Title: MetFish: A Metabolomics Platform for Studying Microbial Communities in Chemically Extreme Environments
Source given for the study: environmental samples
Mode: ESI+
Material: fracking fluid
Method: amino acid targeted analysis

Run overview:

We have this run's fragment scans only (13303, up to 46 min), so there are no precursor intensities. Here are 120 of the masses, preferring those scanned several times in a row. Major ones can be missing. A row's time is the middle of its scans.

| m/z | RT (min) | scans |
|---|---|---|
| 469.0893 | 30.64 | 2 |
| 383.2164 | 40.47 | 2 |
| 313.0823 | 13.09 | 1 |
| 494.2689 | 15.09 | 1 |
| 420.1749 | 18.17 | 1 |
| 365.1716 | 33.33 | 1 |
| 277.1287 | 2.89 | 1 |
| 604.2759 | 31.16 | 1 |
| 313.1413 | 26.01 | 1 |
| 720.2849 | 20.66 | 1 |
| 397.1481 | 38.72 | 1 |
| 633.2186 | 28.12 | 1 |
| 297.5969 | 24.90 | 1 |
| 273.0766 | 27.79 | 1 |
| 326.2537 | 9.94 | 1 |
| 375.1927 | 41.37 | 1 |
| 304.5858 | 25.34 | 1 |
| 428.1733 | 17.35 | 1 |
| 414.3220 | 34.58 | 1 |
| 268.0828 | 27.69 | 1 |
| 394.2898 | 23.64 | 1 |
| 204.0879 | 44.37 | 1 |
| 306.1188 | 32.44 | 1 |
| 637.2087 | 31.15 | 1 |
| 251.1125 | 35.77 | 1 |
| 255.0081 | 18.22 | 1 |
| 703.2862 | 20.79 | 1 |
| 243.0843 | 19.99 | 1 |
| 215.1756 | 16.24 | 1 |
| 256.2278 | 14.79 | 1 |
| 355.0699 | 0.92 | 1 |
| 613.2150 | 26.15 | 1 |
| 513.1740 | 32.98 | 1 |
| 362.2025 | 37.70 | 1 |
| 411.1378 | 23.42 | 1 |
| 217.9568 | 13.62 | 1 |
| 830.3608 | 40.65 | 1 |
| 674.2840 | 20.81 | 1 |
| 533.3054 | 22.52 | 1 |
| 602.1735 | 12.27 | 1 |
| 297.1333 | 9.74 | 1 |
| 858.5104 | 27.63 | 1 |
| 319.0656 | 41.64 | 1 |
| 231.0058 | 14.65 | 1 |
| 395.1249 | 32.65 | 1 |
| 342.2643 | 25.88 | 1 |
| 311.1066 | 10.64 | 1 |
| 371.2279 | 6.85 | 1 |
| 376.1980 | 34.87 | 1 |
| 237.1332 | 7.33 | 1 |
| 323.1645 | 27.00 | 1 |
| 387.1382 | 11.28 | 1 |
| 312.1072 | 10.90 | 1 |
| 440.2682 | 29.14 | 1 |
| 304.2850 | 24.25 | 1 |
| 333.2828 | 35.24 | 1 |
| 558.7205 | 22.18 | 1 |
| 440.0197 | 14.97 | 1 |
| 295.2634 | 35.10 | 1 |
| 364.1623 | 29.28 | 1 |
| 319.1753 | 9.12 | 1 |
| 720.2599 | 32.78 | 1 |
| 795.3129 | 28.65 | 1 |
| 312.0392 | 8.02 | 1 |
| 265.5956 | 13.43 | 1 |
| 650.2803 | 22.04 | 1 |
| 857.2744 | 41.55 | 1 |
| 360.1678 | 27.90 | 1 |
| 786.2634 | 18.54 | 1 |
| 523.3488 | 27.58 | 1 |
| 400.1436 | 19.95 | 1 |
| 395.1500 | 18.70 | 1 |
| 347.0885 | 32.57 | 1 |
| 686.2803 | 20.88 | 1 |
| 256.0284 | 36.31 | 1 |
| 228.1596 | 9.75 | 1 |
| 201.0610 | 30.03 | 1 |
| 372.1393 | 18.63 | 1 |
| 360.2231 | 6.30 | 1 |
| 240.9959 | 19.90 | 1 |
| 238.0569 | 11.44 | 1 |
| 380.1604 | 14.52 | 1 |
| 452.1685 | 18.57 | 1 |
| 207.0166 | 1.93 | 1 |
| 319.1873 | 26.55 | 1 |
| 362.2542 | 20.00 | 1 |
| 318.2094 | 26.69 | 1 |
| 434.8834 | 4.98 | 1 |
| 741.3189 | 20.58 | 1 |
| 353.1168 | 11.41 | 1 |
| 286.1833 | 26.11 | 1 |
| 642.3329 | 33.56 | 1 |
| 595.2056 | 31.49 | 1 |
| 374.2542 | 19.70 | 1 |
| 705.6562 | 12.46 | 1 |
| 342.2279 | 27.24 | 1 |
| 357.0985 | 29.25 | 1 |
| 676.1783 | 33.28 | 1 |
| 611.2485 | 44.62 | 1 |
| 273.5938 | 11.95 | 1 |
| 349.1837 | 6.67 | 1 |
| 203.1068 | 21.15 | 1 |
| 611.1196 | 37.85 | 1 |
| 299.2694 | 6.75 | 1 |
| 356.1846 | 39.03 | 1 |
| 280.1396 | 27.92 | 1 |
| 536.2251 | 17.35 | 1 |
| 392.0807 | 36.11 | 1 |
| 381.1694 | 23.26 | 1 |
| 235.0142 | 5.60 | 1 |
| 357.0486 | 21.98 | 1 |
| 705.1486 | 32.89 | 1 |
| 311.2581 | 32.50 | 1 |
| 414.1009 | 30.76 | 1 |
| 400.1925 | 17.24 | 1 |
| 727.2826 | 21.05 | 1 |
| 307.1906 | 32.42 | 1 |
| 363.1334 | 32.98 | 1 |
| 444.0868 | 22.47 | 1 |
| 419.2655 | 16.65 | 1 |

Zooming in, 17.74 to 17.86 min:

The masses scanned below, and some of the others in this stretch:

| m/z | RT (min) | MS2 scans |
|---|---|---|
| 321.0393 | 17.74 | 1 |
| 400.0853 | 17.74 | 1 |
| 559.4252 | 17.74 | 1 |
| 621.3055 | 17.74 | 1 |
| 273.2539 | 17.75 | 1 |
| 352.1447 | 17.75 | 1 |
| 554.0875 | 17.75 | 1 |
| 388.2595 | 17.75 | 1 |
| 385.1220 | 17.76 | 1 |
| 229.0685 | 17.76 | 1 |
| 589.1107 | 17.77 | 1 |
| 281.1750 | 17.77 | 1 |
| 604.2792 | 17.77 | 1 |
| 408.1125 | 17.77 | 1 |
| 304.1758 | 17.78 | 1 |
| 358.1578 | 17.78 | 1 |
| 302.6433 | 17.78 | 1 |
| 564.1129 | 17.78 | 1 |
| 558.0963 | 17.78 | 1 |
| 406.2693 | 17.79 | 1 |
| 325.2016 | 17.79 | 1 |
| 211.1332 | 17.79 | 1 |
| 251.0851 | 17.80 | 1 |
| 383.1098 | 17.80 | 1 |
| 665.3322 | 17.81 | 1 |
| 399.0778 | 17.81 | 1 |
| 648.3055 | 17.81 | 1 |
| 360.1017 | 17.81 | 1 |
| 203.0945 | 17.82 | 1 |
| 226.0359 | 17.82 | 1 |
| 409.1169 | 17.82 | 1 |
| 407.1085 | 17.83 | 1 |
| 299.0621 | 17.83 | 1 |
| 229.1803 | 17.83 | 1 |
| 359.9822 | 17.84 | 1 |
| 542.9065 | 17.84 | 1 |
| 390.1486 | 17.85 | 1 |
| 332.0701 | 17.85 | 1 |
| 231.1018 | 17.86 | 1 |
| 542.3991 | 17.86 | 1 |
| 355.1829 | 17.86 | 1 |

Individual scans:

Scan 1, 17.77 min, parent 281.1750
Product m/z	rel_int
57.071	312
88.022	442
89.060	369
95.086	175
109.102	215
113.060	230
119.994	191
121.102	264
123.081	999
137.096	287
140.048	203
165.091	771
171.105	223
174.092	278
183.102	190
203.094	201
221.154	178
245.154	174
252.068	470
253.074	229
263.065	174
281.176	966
Composition C16H25O4+; not identified further.
Annotated peaks:
281.176 C16H25O4+ precursor
245.154 C16H21O2+ (2 H2O lost)
183.102 C10H15O3+ (C6H10O lost)
165.091 C10H13O2+
140.048 C7H8O3+•
137.096 C9H13O+
123.081 C8H11O+
121.102 C9H13+
113.060 C6H9O2+
109.102 C8H13+
95.086 C7H11+
57.071 C4H9+

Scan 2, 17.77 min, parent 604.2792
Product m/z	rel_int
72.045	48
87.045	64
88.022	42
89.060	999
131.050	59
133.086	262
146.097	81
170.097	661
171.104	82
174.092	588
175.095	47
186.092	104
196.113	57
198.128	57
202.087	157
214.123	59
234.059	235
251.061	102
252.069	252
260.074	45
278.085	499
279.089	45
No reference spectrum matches. No formula scored well. Small ions: 146.097 C10H12N+, 89.060 C4H9O2+, 87.045 C4H7O2+.

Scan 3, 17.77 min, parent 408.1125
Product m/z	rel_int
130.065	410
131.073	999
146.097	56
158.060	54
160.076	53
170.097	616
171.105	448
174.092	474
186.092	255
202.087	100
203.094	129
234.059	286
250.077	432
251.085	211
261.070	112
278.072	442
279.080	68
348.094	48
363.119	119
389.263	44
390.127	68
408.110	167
Probably not a sample metabolite as such: calcium adduct ion, CaC13H26N3O7S+.

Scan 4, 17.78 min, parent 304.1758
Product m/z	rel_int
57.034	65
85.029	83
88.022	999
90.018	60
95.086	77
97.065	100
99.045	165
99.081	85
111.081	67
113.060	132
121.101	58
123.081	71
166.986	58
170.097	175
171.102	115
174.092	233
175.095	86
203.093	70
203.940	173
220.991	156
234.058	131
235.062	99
Tentative composition C14H26NO6+. Much of the strong signal is not assigned to this ion.

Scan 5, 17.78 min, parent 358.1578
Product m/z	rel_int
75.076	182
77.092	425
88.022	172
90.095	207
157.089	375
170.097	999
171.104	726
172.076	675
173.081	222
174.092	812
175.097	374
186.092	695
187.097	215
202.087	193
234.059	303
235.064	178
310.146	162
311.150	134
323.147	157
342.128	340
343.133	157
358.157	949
[M+Na]+ of C17H25N3O2S, probably Dansylcadaverine, CN(C)c1cccc2c(S(=O)(=O)NCCCCCN)cccc12. Another ion of the same compound would help confirm this.
Annotated peaks:
358.157 C17H25N3NaO2S+ precursor
235.064 C10H14NNaO2S+•
234.059 C12H12NO2S+ from *S(=O)(=O)c1cccc2c(N(C)C)cccc12
202.087 C12H12NO2+
186.092 C12H12NO+
172.076 C11H10NO+
157.089 C11H11N+•
88.022 C3H6NS+

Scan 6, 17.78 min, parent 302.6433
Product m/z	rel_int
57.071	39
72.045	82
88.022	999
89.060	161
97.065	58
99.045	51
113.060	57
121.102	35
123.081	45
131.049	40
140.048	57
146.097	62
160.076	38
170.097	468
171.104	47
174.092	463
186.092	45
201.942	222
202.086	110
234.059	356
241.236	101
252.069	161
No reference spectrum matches. No formula scored well. Small ions: 99.045 C5H7O2+, 97.065 C6H9O+, 89.060 C4H9O2+, 72.045 C3H6NO+.

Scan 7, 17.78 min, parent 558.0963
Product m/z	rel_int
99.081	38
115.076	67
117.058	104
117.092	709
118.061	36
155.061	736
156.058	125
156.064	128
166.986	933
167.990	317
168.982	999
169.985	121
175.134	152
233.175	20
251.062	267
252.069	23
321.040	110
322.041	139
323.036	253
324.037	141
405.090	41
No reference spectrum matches. No formula scored well. Small ions: 117.092 C6H13O2+, 115.076 C6H11O2+.

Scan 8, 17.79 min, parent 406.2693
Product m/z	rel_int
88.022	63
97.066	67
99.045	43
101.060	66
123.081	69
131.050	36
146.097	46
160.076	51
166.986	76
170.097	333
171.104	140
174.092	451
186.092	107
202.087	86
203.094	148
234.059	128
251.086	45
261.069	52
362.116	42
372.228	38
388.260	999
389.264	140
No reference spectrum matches. Formula candidates: C22H36N3O4+ 0.68. Top candidate: [M+H]+ of C22H35N3O4. Under C22H36N3O4+: peaks explained: 388.260 C22H34N3O3+, 202.087 C12H12NO2+, 186.092 C12H12NO+, 160.076 C10H10NO+, 146.097 C10H12N+, 123.081 C8H11O+, 101.060 C5H9O2+, 99.045 C5H7O2+, 97.066 C6H9O+. Mass differences fit H2O to 388.260.

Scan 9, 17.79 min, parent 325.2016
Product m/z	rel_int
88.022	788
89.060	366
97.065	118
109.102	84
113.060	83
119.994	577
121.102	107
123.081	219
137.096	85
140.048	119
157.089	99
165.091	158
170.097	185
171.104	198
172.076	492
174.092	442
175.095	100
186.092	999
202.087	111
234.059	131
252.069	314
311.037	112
Tentative composition C18H29O5+. This spectrum alone may not be enough to confirm it. Much of the strong signal is not assigned to this ion.

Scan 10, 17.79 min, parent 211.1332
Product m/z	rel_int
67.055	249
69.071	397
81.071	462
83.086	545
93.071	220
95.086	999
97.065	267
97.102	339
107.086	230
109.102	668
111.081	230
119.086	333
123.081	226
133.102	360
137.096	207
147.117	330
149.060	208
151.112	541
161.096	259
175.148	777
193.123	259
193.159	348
Composition C12H19O3+; not identified further.
Annotated peaks:
193.123 C12H17O2+ (H2O lost)
161.096 C11H13O+
151.112 C10H15O+ (C2H4O2 lost)
149.060 C9H9O2+
147.117 C11H15+ (CH2O2 + H2O lost)
137.096 C9H13O+ (C3H6O2 lost)
133.102 C10H13+ (C2H6O3 lost)
123.081 C8H11O+ (C4H8O2 lost)
119.086 C9H11+ (C3H8O3 lost)
111.081 C7H11O+
109.102 C8H13+
107.086 C8H11+
97.102 C7H13+
97.065 C6H9O+
95.086 C7H11+
93.071 C7H9+
83.086 C6H11+
81.071 C6H9+
69.071 C5H9+
67.055 C5H7+

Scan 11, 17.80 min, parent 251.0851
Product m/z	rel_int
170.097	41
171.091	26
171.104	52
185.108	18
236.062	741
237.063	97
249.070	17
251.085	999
[M+H]+ of C12H14N2O2S: Dansylamide, CN(C)c1cccc2c(S(N)(=O)=O)cccc12, or an isomer much like it. Class: Naphthalenes.
Structure candidates for C12H14N2O2S [M+H]+, most likely first:
Dansylamide, CN(C)c1cccc2c(S(N)(=O)=O)cccc12 (0.48)
other (0.52)
Annotated peaks:
251.085 C12H15N2O2S+ precursor
236.062 C11H12N2O2S+•

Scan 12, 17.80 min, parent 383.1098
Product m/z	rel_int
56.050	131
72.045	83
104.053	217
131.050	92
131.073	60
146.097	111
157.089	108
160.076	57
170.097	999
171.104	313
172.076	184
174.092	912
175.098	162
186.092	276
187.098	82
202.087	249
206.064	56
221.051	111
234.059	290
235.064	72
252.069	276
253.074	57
[M+H]+ of C17H22N2O4S2; best candidate, uncertain: CSCCC(NS(=O)(=O)c1cccc2c(N(C)C)cccc12)C(=O)O.
Structure candidates for C17H22N2O4S2 [M+H]+, most likely first:
CSCCC(NS(=O)(=O)c1cccc2c(N(C)C)cccc12)C(=O)O (0.59)
other (0.41)
Annotated peaks:
252.069 C12H14NO3S+
234.059 C12H12NO2S+
221.051 C11H11NO2S+•
206.064 C11H12NOS+
202.087 C12H12NO2+
187.098 C9H15O4+
186.092 C12H12NO+
172.076 C11H10NO+
160.076 C10H10NO+
157.089 C11H11N+•
146.097 C10H12N+
131.050 C9H7O+
104.053 C4H10NS+
72.045 C3H6NO+
56.050 C3H6N+

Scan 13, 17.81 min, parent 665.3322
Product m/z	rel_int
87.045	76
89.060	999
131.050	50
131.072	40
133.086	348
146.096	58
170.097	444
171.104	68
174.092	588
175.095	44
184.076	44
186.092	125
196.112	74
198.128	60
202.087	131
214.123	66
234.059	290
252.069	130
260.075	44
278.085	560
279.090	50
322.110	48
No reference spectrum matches. No formula scored well. Small ions: 89.060 C4H9O2+, 87.045 C4H7O2+.

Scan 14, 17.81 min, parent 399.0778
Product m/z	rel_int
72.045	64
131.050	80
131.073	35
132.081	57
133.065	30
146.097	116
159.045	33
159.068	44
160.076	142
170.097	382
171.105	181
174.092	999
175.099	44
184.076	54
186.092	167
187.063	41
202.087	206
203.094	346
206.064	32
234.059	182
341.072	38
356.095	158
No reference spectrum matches. No formula scored well. Small ions: 146.097 C10H12N+, 132.081 C9H10N+, 72.045 C3H6NO+.

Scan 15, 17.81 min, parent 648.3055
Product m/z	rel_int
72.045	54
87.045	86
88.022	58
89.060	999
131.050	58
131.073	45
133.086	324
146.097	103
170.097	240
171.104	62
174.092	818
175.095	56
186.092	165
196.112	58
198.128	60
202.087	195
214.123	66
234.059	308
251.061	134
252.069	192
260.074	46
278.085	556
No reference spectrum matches. No formula scored well. Small ions: 146.097 C10H12N+, 89.060 C4H9O2+, 87.045 C4H7O2+, 72.045 C3H6NO+.

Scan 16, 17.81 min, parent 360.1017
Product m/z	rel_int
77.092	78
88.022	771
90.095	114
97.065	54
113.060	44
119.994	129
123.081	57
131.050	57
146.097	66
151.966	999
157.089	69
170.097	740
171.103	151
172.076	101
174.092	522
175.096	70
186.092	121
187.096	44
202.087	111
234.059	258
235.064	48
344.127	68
Tentative composition C17H18N3O4S+.
Annotated peaks:
234.059 C12H12NO2S+
202.087 C12H12NO2+
186.092 C12H12NO+
172.076 C11H10NO+
146.097 C10H12N+
131.050 C9H7O+
123.081 C8H11O+
113.060 C6H9O2+
97.065 C6H9O+
88.022 C3H6NS+

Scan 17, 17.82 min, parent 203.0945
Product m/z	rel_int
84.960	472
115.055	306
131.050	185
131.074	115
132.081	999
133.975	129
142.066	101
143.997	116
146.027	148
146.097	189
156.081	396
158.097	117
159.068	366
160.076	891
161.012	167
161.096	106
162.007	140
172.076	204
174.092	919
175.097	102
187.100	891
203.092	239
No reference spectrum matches. No formula scored well. Small ions: 158.097 C11H12N+, 156.081 C11H10N+, 146.097 C10H12N+, 142.066 C10H8N+, 132.081 C9H10N+.

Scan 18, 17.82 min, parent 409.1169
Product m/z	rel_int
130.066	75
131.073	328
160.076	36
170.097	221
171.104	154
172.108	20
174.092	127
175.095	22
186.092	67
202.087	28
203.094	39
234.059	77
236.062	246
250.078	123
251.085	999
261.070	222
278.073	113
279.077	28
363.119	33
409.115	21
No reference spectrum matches. No formula scored well. Small ions: 130.066 C9H8N+.

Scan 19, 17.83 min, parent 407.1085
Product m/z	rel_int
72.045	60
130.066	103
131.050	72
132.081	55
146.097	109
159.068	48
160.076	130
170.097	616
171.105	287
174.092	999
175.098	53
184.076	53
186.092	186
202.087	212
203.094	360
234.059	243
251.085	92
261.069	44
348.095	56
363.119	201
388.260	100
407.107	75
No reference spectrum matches. No formula scored well. Mass differences fit CO2 to 363.119. Small ions: 146.097 C10H12N+, 132.081 C9H10N+, 130.066 C9H8N+, 72.045 C3H6NO+.

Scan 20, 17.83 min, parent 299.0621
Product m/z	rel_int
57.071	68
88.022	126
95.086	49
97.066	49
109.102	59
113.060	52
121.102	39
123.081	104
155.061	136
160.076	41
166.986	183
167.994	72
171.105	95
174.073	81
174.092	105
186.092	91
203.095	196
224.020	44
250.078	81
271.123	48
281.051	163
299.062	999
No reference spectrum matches. No formula scored well. Mass differences fit H2O to 281.051. Small ions: 97.066 C6H9O+, 95.086 C7H11+, 57.071 C4H9+.

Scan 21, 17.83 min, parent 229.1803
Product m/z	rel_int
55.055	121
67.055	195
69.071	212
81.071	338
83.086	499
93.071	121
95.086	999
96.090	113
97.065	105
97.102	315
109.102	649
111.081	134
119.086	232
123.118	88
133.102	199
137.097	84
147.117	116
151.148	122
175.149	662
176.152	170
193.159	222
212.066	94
Composition C13H25O3+; not identified further.
Annotated peaks:
193.159 C13H21O+ (2 H2O lost)
175.149 C13H19+ (3 H2O lost)
151.148 C11H19+ (C2H6O3 lost)
147.117 C11H15+
133.102 C10H13+
123.118 C9H15+
119.086 C9H11+
111.081 C7H11O+
109.102 C8H13+
97.102 C7H13+
97.065 C6H9O+
95.086 C7H11+
93.071 C7H9+
83.086 C6H11+
81.071 C6H9+
69.071 C5H9+
67.055 C5H7+
55.055 C4H7+

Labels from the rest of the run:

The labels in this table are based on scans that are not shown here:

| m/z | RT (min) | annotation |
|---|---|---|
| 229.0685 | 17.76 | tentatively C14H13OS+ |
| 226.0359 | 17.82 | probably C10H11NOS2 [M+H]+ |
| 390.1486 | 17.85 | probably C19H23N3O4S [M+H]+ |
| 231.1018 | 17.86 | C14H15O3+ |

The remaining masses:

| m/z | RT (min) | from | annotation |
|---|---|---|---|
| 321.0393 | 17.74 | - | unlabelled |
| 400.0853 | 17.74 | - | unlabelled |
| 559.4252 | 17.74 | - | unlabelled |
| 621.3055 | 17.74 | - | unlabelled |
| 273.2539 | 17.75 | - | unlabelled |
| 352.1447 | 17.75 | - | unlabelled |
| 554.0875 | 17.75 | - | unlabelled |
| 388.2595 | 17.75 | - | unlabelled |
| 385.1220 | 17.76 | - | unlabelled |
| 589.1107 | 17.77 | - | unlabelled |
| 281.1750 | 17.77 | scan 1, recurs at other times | C16H25O4+ (perhaps background, or a peak's tail) |
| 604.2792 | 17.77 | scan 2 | unlabelled |
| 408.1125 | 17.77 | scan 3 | probably a calcium adduct ion |
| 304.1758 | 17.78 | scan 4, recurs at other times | tentatively C14H26NO6+ (the spectrum may be mixed) (perhaps background, or a peak's tail) |
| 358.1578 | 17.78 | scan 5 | likely Dansylcadaverine, C17H25N3O2S [M+Na]+ |
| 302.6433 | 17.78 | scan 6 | unlabelled |
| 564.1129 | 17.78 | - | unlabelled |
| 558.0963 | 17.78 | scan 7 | unlabelled |
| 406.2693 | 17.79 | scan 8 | unlabelled |
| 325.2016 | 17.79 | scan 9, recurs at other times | tentatively C18H29O5+ (the spectrum may be mixed) (perhaps background, or a peak's tail) |
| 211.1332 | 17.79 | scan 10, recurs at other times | C12H19O3+ (perhaps background, or a peak's tail) |
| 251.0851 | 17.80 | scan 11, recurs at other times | Dansylamide or an isomer, C12H14N2O2S [M+H]+ (perhaps background, or a peak's tail) |
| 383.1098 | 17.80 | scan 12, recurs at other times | tentatively CSCCC(NS(=O)(=O)c1cccc2c(N(C)C)cccc12)C(=O)O, C17H22N2O4S2 [M+H]+ (perhaps background, or a peak's tail) |
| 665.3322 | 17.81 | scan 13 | unlabelled |
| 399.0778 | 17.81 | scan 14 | unlabelled |
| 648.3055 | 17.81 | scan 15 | unlabelled |
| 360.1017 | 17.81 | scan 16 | tentatively C17H18N3O4S+ |
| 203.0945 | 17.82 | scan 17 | unlabelled |
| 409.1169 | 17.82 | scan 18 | unlabelled |
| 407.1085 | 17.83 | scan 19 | unlabelled |
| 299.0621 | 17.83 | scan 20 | unlabelled |
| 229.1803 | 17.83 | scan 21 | C13H25O3+ |
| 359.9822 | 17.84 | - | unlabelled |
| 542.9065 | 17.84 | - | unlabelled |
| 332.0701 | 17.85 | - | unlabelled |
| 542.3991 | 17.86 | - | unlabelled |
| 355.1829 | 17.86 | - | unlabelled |